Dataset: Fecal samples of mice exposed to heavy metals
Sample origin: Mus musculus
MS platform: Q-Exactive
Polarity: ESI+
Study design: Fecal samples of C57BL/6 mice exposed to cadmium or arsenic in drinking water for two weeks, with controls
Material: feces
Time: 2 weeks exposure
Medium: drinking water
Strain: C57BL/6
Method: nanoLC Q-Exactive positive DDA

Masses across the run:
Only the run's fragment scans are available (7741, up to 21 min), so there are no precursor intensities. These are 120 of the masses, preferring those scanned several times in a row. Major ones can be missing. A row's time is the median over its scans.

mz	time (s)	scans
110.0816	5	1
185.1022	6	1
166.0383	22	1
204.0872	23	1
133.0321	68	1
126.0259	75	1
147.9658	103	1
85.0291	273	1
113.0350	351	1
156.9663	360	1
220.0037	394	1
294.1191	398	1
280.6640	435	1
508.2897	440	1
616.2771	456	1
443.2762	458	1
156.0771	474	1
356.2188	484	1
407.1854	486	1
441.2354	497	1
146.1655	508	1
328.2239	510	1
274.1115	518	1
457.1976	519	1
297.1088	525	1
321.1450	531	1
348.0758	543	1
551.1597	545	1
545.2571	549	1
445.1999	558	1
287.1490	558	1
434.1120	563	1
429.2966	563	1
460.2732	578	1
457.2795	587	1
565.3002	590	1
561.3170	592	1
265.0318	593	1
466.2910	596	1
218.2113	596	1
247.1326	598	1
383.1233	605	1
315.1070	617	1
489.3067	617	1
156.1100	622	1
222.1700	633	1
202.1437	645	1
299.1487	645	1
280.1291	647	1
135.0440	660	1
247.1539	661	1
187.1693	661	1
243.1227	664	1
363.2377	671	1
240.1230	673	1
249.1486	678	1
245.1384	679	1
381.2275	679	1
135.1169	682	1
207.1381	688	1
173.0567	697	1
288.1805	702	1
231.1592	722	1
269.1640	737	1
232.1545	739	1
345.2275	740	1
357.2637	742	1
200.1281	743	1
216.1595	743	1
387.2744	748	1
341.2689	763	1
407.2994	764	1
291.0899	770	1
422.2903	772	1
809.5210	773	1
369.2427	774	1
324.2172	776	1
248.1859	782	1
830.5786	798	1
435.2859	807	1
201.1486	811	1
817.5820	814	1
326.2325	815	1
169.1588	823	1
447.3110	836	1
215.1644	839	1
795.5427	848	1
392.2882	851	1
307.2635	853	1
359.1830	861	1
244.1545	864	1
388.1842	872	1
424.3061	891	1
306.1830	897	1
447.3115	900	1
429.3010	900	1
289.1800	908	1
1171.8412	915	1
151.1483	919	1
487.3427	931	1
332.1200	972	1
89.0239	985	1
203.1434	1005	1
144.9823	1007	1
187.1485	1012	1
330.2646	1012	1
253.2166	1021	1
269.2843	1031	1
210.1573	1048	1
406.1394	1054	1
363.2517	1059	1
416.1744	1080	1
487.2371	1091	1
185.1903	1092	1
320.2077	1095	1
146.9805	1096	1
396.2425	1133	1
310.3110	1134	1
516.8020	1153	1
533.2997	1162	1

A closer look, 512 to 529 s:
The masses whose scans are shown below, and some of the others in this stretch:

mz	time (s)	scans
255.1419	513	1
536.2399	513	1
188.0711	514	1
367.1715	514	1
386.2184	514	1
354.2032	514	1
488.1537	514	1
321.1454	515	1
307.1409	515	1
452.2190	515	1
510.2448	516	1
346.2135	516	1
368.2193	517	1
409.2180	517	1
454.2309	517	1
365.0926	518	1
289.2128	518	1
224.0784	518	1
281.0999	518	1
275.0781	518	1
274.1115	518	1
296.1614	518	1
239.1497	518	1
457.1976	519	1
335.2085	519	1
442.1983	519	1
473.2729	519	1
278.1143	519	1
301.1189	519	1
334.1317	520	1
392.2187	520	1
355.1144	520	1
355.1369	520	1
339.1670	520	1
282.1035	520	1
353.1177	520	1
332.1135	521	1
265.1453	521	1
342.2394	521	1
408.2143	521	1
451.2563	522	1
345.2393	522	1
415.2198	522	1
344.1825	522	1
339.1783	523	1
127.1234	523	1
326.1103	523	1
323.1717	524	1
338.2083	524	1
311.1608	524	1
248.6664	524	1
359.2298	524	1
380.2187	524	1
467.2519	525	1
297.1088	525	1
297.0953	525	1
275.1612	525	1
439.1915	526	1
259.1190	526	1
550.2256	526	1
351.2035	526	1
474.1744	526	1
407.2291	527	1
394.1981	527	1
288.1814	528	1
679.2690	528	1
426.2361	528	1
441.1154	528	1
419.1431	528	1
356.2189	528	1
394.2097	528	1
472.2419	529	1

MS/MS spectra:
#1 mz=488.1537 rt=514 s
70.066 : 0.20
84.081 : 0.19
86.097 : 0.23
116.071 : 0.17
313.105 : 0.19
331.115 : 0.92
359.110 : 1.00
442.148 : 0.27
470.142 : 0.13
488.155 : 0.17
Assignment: Losses from the precursor: H2O to 470.142, CH2O2 to 442.148, C5H7NO3 to 359.110. Fragments: 442.148 C19H20N7O6+, 359.110 C15H15N6O5+, 86.097 C5H12N+. Tentative composition C20H22N7O8+.

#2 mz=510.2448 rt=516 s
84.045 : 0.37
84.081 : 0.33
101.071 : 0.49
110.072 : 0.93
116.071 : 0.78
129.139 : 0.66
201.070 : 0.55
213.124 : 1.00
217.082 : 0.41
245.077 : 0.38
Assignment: Small ions: 129.139 C7H17N2+, 116.071 C5H10NO2+, 101.071 C4H9N2O+, 84.081 C5H10N+, 84.045 C4H6NO+. Often a marker: 84.081 (lysine or pipecolate immonium), 84.045 (glutamate or glutamine fragment); isomers are possible.

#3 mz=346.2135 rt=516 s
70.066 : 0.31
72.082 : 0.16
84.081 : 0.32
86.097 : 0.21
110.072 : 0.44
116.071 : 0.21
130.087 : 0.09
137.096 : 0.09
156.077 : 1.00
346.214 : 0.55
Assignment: Ion C19H28N3O3+, likely [M+H]+ of C19H27N3O3; structure open. Likely class: Carboxylic acids and derivatives.

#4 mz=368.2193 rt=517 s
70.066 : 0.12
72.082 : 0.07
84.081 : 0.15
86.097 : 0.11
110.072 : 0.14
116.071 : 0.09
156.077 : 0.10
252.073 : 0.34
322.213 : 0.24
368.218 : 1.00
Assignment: Losses from the precursor: CH2O2 to 322.213. Assigned ions: 322.213 C17H28N3O3+, 110.072 C5H8N3+, 84.081 C5H10N+, 70.066 C4H8N+. Tentative composition C18H30N3O5+.

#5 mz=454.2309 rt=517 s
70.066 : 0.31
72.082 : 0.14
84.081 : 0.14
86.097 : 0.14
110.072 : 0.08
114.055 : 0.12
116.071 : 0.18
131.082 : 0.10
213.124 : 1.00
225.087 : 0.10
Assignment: Ion C20H32N5O7+, likely [M+H]+ of C20H31N5O7; structure open. Likely class: Polypeptides.
Candidates for C20H31N5O7 [M+H]+, with the chance of each:
  CC(=O)NC(C)C(=O)NC(CCC(N)=O)C(=O)N1CCCC1C(=O)N1CCCC1C(=O)O (in silico) (0.22)
  other (0.78)

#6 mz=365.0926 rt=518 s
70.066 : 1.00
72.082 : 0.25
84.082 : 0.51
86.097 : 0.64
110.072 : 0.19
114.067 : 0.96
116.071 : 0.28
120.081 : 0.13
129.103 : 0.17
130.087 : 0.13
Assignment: Small ions: 116.071 C5H10NO2+, 86.097 C5H12N+, 84.082 C5H10N+, 72.082 C4H10N+, 70.066 C4H8N+. Often a marker: 86.097 (leucine or isoleucine immonium), 84.082 (lysine or pipecolate immonium), 70.066 (proline immonium); isomers are possible. Tentative formulas, best first: C15H17N4O5S+, score 0.28.

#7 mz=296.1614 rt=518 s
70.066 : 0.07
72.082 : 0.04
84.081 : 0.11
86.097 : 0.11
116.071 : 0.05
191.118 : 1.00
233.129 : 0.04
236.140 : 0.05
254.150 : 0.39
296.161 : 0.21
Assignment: Losses from the precursor: C2H2O to 254.150. Assigned ions: 254.150 C12H20N3O3+, 191.118 C11H15N2O+, 84.081 C5H10N+. Ion C14H22N3O4+, likely [M+H]+ of C14H21N3O4; structure open.

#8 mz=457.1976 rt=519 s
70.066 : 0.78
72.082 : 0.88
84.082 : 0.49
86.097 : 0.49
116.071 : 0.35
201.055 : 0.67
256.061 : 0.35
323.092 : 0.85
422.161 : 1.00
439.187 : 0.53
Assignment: Losses from the precursor: H2O to 439.187, H2O + NH3 to 422.161. Ion C24H29N2O7+, likely [M+H]+ of C24H28N2O7; structure open.
Candidates for C24H28N2O7 [M+H]+, with the chance of each:
  COc1cc(C2c3cc(O)c(OC)cc3C=C(C(=O)O)C2C(=O)NCCCCN)ccc1O (in silico) (0.11)
  other (0.89)

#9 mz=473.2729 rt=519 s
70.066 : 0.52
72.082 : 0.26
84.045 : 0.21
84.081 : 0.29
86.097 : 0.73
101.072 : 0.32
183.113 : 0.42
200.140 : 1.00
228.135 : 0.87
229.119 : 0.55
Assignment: Small ions: 101.072 C4H9N2O+, 86.097 C5H12N+, 84.081 C5H10N+, 72.082 C4H10N+, 70.066 C4H8N+. Often a marker: 86.097 (leucine or isoleucine immonium), 84.081 (lysine or pipecolate immonium), 70.066 (proline immonium); isomers are possible.

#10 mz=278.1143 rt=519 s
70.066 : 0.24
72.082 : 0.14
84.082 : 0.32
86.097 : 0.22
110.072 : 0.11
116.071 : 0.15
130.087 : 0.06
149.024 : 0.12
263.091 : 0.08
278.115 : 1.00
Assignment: Assigned ions: 86.097 C5H12N+, 84.082 C5H10N+, 70.066 C4H8N+. Ion C13H16N3O4+, likely [M+H]+ of C13H15N3O4; structure open.

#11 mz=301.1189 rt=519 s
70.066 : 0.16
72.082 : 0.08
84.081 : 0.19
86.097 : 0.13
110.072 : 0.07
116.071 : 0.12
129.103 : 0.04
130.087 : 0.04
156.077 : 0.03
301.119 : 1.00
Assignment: Peaks explained: 116.071 C5H10NO2+, 84.081 C5H10N+, 72.082 C4H10N+, 70.066 C4H8N+. Tentative composition C16H17N2O4+.

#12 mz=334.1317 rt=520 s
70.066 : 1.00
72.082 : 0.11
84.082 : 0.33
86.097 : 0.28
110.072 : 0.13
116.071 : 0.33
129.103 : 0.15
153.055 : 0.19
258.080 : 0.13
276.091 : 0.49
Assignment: Small ions: 116.071 C5H10NO2+, 86.097 C5H12N+, 84.082 C5H10N+, 72.082 C4H10N+, 70.066 C4H8N+. Often a marker: 86.097 (leucine or isoleucine immonium), 84.082 (lysine or pipecolate immonium), 70.066 (proline immonium); isomers are possible. Tentative formulas, best first: C16H21N3O3P+, score 0.11.

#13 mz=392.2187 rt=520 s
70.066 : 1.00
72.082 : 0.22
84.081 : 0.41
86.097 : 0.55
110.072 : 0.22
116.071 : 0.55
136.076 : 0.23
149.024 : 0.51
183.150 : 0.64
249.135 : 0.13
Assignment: [M+H]+ of C20H29N3O5; a weak lead is Ile-Tyr-Pro, CCC(C)C(N)C(=O)NC(Cc1ccc(O)cc1)C(=O)N1CCCC1C(=O)O or something close to it. Likely class: Carboxylic acids and derivatives.
Candidates for C20H29N3O5 [M+H]+, with the chance of each:
  Ile-Tyr-Pro, CCC(C)C(N)C(=O)NC(Cc1ccc(O)cc1)C(=O)N1CCCC1C(=O)O (0.11)
  Leu-Tyr-Pro, CC(C)CC(N)C(=O)NC(Cc1ccc(O)cc1)C(=O)N1CCCC1C(=O)O (0.09)
  other (0.80)

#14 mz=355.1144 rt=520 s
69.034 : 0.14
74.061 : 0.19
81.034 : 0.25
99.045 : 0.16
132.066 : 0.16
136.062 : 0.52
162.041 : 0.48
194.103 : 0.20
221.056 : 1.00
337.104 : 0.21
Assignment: Losses from the precursor: H2O to 337.104. Ion C15H19N2O8+, likely [M+H]+ of C15H18N2O8; structure open. This scan alone may not settle the call.

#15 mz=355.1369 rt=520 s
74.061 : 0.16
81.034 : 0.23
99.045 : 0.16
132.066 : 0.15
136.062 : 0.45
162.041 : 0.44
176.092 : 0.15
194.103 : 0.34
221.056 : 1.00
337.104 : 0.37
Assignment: Ion C13H19N6O6+, likely [M+H]+ of C13H18N6O6; structure open. This scan alone may not settle the call.

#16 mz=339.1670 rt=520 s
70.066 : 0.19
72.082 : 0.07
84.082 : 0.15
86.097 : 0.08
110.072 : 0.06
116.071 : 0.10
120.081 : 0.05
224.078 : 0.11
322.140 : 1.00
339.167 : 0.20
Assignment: Losses from the precursor: NH3 to 322.140. Tentative composition C15H23N4O5+. This scan alone may not settle the call.

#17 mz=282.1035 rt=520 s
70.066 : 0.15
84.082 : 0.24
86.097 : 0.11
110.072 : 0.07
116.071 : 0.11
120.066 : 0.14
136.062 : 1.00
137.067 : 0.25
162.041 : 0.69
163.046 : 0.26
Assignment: Tentatively 3-hydroxy-2-(7H-purin-6-ylcarbamoylamino)butanoic acid, CC(O)C(NC(=O)Nc1ncnc2nc[nH]c12)C(=O)O (C10H12N6O4, [M+H]+). The selected precursor is its M+1 isotope peak.

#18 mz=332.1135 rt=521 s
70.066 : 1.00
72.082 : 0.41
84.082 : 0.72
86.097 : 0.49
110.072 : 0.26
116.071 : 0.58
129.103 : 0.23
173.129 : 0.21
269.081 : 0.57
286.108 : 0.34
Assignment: Losses from the precursor: CH2O2 to 286.108. Ion C17H18NO6+, likely [M+H]+ of C17H17NO6; structure open.

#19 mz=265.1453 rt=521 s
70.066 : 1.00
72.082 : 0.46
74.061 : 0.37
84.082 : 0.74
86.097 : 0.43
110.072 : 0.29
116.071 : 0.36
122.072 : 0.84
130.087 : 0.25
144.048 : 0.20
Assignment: Small ions: 86.097 C5H12N+, 74.061 C3H8NO+, 72.082 C4H10N+, 70.066 C4H8N+. Often a marker: 86.097 (leucine or isoleucine immonium), 70.066 (proline immonium); isomers are possible. Tentative formulas, best first: C16H17N4+, score 0.23.

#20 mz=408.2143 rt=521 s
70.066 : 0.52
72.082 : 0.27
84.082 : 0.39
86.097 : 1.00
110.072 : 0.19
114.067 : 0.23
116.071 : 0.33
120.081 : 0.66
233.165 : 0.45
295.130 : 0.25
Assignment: Assigned ions: 120.081 C8H10N+, 86.097 C5H12N+. [M+H]+ of C20H29N3O6; a weak lead is Leu-Glu-Phe, CC(C)CC(N)C(=O)NC(CCC(=O)O)C(=O)NC(Cc1ccccc1)C(=O)O or something close to it.

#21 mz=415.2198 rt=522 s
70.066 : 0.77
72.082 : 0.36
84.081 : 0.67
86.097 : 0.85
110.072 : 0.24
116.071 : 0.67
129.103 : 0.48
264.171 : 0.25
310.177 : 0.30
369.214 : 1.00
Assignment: Losses from the precursor: CH2O2 to 369.214. Small ions: 116.071 C5H10NO2+, 86.097 C5H12N+, 84.081 C5H10N+, 72.082 C4H10N+, 70.066 C4H8N+. Often a marker: 86.097 (leucine or isoleucine immonium), 84.081 (lysine or pipecolate immonium), 70.066 (proline immonium); isomers are possible. Tentative formulas, best first: C18H31N4O7+, score 0.39.

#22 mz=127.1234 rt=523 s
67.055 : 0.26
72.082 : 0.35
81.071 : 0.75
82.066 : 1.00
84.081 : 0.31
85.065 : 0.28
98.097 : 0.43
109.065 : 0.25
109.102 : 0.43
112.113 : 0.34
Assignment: Losses from the precursor: C2H7N to 82.066. Assigned ions: 98.097 C6H12N+, 82.066 C5H8N+, 81.071 C6H9+, 72.082 C4H10N+. Ion C7H15N2+, likely [M+H]+ of C7H14N2; structure open.

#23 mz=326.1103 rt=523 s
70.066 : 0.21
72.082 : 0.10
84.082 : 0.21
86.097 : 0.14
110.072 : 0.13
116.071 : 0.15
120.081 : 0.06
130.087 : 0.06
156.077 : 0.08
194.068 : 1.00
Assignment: Losses from the precursor: C5H8O4 to 194.068. Small ions: 116.071 C5H10NO2+, 86.097 C5H12N+, 84.082 C5H10N+, 72.082 C4H10N+, 70.066 C4H8N+. Often a marker: 84.082 (lysine or pipecolate immonium), 70.066 (proline immonium); isomers are possible. Tentative formulas, best first: C12H16N5O6+, score 0.66. If right, neutral C12H15N5O6, [M+H]+.

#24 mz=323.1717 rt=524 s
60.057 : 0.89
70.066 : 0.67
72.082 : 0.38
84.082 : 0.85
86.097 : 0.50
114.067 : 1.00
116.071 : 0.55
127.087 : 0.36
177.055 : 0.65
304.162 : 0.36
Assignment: Fragment formulas: 177.055 C10H9O3+, 114.067 C4H8N3O+, 84.082 C5H10N+, 70.066 C4H8N+. Tentative composition C15H23N4O4+.

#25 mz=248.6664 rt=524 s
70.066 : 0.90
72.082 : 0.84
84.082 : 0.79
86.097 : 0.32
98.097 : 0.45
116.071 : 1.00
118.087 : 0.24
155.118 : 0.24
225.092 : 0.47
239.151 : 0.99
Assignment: Not annotated.

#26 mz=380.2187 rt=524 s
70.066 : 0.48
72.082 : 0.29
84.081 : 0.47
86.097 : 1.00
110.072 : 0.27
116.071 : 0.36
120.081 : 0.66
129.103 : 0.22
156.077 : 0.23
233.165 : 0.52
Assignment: Peaks explained: 233.165 C14H21N2O+, 120.081 C8H10N+, 116.071 C5H10NO2+, 86.097 C5H12N+, 84.081 C5H10N+, 70.066 C4H8N+. Ion C19H30N3O5+, likely [M+H]+ of C19H29N3O5; structure open.
Candidates for C19H29N3O5 [M+H]+, with the chance of each:
  Ile-Phe-Thr, CCC(C)C(N)C(=O)NC(Cc1ccccc1)C(=O)NC(C(=O)O)C(C)O (0.11)
  Leu-Phe-Thr, CC(C)CC(N)C(=O)NC(Cc1ccccc1)C(=O)NC(C(=O)O)C(C)O (0.10)
  other (0.79)

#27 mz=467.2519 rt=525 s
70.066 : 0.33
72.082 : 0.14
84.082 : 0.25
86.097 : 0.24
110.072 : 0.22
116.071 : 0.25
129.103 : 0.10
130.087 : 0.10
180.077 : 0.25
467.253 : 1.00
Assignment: Small ions: 116.071 C5H10NO2+, 86.097 C5H12N+, 84.082 C5H10N+, 72.082 C4H10N+, 70.066 C4H8N+. Often a marker: 84.082 (lysine or pipecolate immonium), 70.066 (proline immonium); isomers are possible.

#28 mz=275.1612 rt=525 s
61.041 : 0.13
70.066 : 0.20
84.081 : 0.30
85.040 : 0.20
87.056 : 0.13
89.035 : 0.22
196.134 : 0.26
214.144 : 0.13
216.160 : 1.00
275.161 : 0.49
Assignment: Tentative composition C12H23N2O5+.

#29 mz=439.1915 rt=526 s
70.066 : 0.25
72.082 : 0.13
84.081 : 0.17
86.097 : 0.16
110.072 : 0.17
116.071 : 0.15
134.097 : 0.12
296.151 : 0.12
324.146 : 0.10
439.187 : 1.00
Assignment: Small ions: 116.071 C5H10NO2+, 86.097 C5H12N+, 84.081 C5H10N+, 72.082 C4H10N+, 70.066 C4H8N+. Often a marker: 84.081 (lysine or pipecolate immonium), 70.066 (proline immonium); isomers are possible.

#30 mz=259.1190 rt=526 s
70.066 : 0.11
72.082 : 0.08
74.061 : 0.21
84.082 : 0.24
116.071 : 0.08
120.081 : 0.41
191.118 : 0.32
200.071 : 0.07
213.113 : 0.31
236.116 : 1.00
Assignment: Losses from the precursor: CH2O2 to 213.113. Small ions: 120.081 C8H10N+, 84.082 C5H10N+, 74.061 C3H8NO+, 72.082 C4H10N+, 70.066 C4H8N+. Often a marker: 120.081 (phenylalanine immonium), 84.082 (lysine or pipecolate immonium); isomers are possible.

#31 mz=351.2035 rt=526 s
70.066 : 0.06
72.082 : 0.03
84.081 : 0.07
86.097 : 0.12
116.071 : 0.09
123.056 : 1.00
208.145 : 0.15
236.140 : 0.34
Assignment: Ion C17H27N4O4+, likely [M+H]+ of C17H26N4O4; structure open. Likely class: Carboxylic acids and derivatives.

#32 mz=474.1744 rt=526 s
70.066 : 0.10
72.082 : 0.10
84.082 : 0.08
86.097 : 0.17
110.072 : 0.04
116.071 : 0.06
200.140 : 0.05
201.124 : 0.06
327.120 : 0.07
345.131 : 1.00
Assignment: Losses from the precursor: C5H7NO3 to 345.131. [M+H]+ of C20H23N7O7; a weak lead is Folinic acid, Nc1nc(=O)c2c([nH]1)NCC(CNc1ccc(C(=O)NC(CCC(=O)O)C(=O)O)cc1)N2C=O or something close to it.
Candidates for C20H23N7O7 [M+H]+, with the chance of each:
  Folinic acid, Nc1nc(=O)c2c([nH]1)NCC(CNc1ccc(C(=O)NC(CCC(=O)O)C(=O)O)cc1)N2C=O (0.50)
  10-Formyltetrahydrofolate, Nc1nc2c(c(=O)[nH]1)NC(CN(C=O)c1ccc(C(=O)NC(CCC(=O)O)C(=O)O)cc1)CN2 (0.12)
  Nc1nc(O)c2c(n1)NC(CNc1ccc(C(=O)NC(CCC(=O)O)C(=O)O)cc1)CN2C=O (0.07)
  CN1C(=O)c2nc(N)nc(=O)n2CC1CNc1ccc(C(=O)NC(CCC(=O)O)C(=O)O)cc1 (0.05)
  Nc1nc2c(c(=O)[nH]1)NC(CNc1ccc(C(=O)NC(CCC(=O)O)C(=O)O)cc1)CN2C=O (0.05)
  other (0.21)

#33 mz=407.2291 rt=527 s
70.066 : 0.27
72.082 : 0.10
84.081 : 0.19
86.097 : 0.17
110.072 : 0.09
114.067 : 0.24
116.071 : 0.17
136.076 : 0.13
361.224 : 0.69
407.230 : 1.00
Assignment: Losses from the precursor: CH2O2 to 361.224. Small ions: 116.071 C5H10NO2+, 86.097 C5H12N+, 84.081 C5H10N+, 72.082 C4H10N+, 70.066 C4H8N+. Often a marker: 86.097 (leucine or isoleucine immonium), 84.081 (lysine or pipecolate immonium), 70.066 (proline immonium); isomers are possible. Tentative formulas, best first: C20H31N4O5+, score 0.32.

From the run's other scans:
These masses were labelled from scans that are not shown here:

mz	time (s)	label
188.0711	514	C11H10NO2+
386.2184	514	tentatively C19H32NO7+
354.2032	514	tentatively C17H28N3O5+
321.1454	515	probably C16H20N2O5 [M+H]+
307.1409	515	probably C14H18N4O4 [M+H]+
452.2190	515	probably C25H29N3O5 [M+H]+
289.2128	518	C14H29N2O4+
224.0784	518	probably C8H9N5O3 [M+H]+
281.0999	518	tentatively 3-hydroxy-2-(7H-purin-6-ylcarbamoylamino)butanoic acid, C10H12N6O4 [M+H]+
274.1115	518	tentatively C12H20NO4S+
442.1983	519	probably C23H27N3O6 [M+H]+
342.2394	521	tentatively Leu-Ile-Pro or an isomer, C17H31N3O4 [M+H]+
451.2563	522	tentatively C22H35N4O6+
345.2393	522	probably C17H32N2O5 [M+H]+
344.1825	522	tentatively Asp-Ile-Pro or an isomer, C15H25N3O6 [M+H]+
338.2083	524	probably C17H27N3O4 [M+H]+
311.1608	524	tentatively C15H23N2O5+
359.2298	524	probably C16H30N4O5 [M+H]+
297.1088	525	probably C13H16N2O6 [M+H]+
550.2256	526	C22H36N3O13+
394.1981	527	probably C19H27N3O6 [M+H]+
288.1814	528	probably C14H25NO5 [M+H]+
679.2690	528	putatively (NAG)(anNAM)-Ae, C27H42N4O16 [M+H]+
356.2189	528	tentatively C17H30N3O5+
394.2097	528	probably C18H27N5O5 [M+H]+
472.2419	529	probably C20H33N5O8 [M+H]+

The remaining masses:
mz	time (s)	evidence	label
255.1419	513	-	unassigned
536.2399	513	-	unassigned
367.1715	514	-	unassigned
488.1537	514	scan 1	tentatively C20H22N7O8+
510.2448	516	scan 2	unassigned
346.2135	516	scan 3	probably C19H27N3O3 [M+H]+
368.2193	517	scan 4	tentatively C18H30N3O5+
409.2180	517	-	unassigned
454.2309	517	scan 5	probably C20H31N5O7 [M+H]+
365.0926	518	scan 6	unassigned
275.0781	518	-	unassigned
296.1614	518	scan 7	probably C14H21N3O4 [M+H]+
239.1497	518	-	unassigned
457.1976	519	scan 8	probably C24H28N2O7 [M+H]+
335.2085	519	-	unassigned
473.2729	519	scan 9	unassigned
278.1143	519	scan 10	probably C13H15N3O4 [M+H]+
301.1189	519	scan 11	tentatively C16H17N2O4+
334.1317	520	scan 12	unassigned
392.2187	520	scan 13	tentatively Ile-Tyr-Pro or an isomer, C20H29N3O5 [M+H]+
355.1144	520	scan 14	probably C15H18N2O8 [M+H]+
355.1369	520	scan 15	probably C13H18N6O6 [M+H]+
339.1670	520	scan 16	tentatively C15H23N4O5+
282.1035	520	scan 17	perhaps an isotope peak of C10H13N6O4+
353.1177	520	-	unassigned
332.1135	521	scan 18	probably C17H17NO6 [M+H]+
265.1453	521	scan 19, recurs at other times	unassigned (perhaps background, or a peak's tail)
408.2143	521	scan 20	tentatively Leu-Glu-Phe or an isomer, C20H29N3O6 [M+H]+
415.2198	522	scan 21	unassigned
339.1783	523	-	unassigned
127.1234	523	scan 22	probably C7H14N2 [M+H]+
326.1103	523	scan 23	unassigned
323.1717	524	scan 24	tentatively C15H23N4O4+
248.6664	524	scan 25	unassigned
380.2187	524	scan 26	probably C19H29N3O5 [M+H]+
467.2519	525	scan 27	unassigned
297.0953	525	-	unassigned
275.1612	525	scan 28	tentatively C12H23N2O5+
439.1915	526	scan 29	unassigned
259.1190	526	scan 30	unassigned
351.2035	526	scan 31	probably C17H26N4O4 [M+H]+
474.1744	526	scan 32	tentatively Folinic acid or an isomer, C20H23N7O7 [M+H]+
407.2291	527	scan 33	unassigned
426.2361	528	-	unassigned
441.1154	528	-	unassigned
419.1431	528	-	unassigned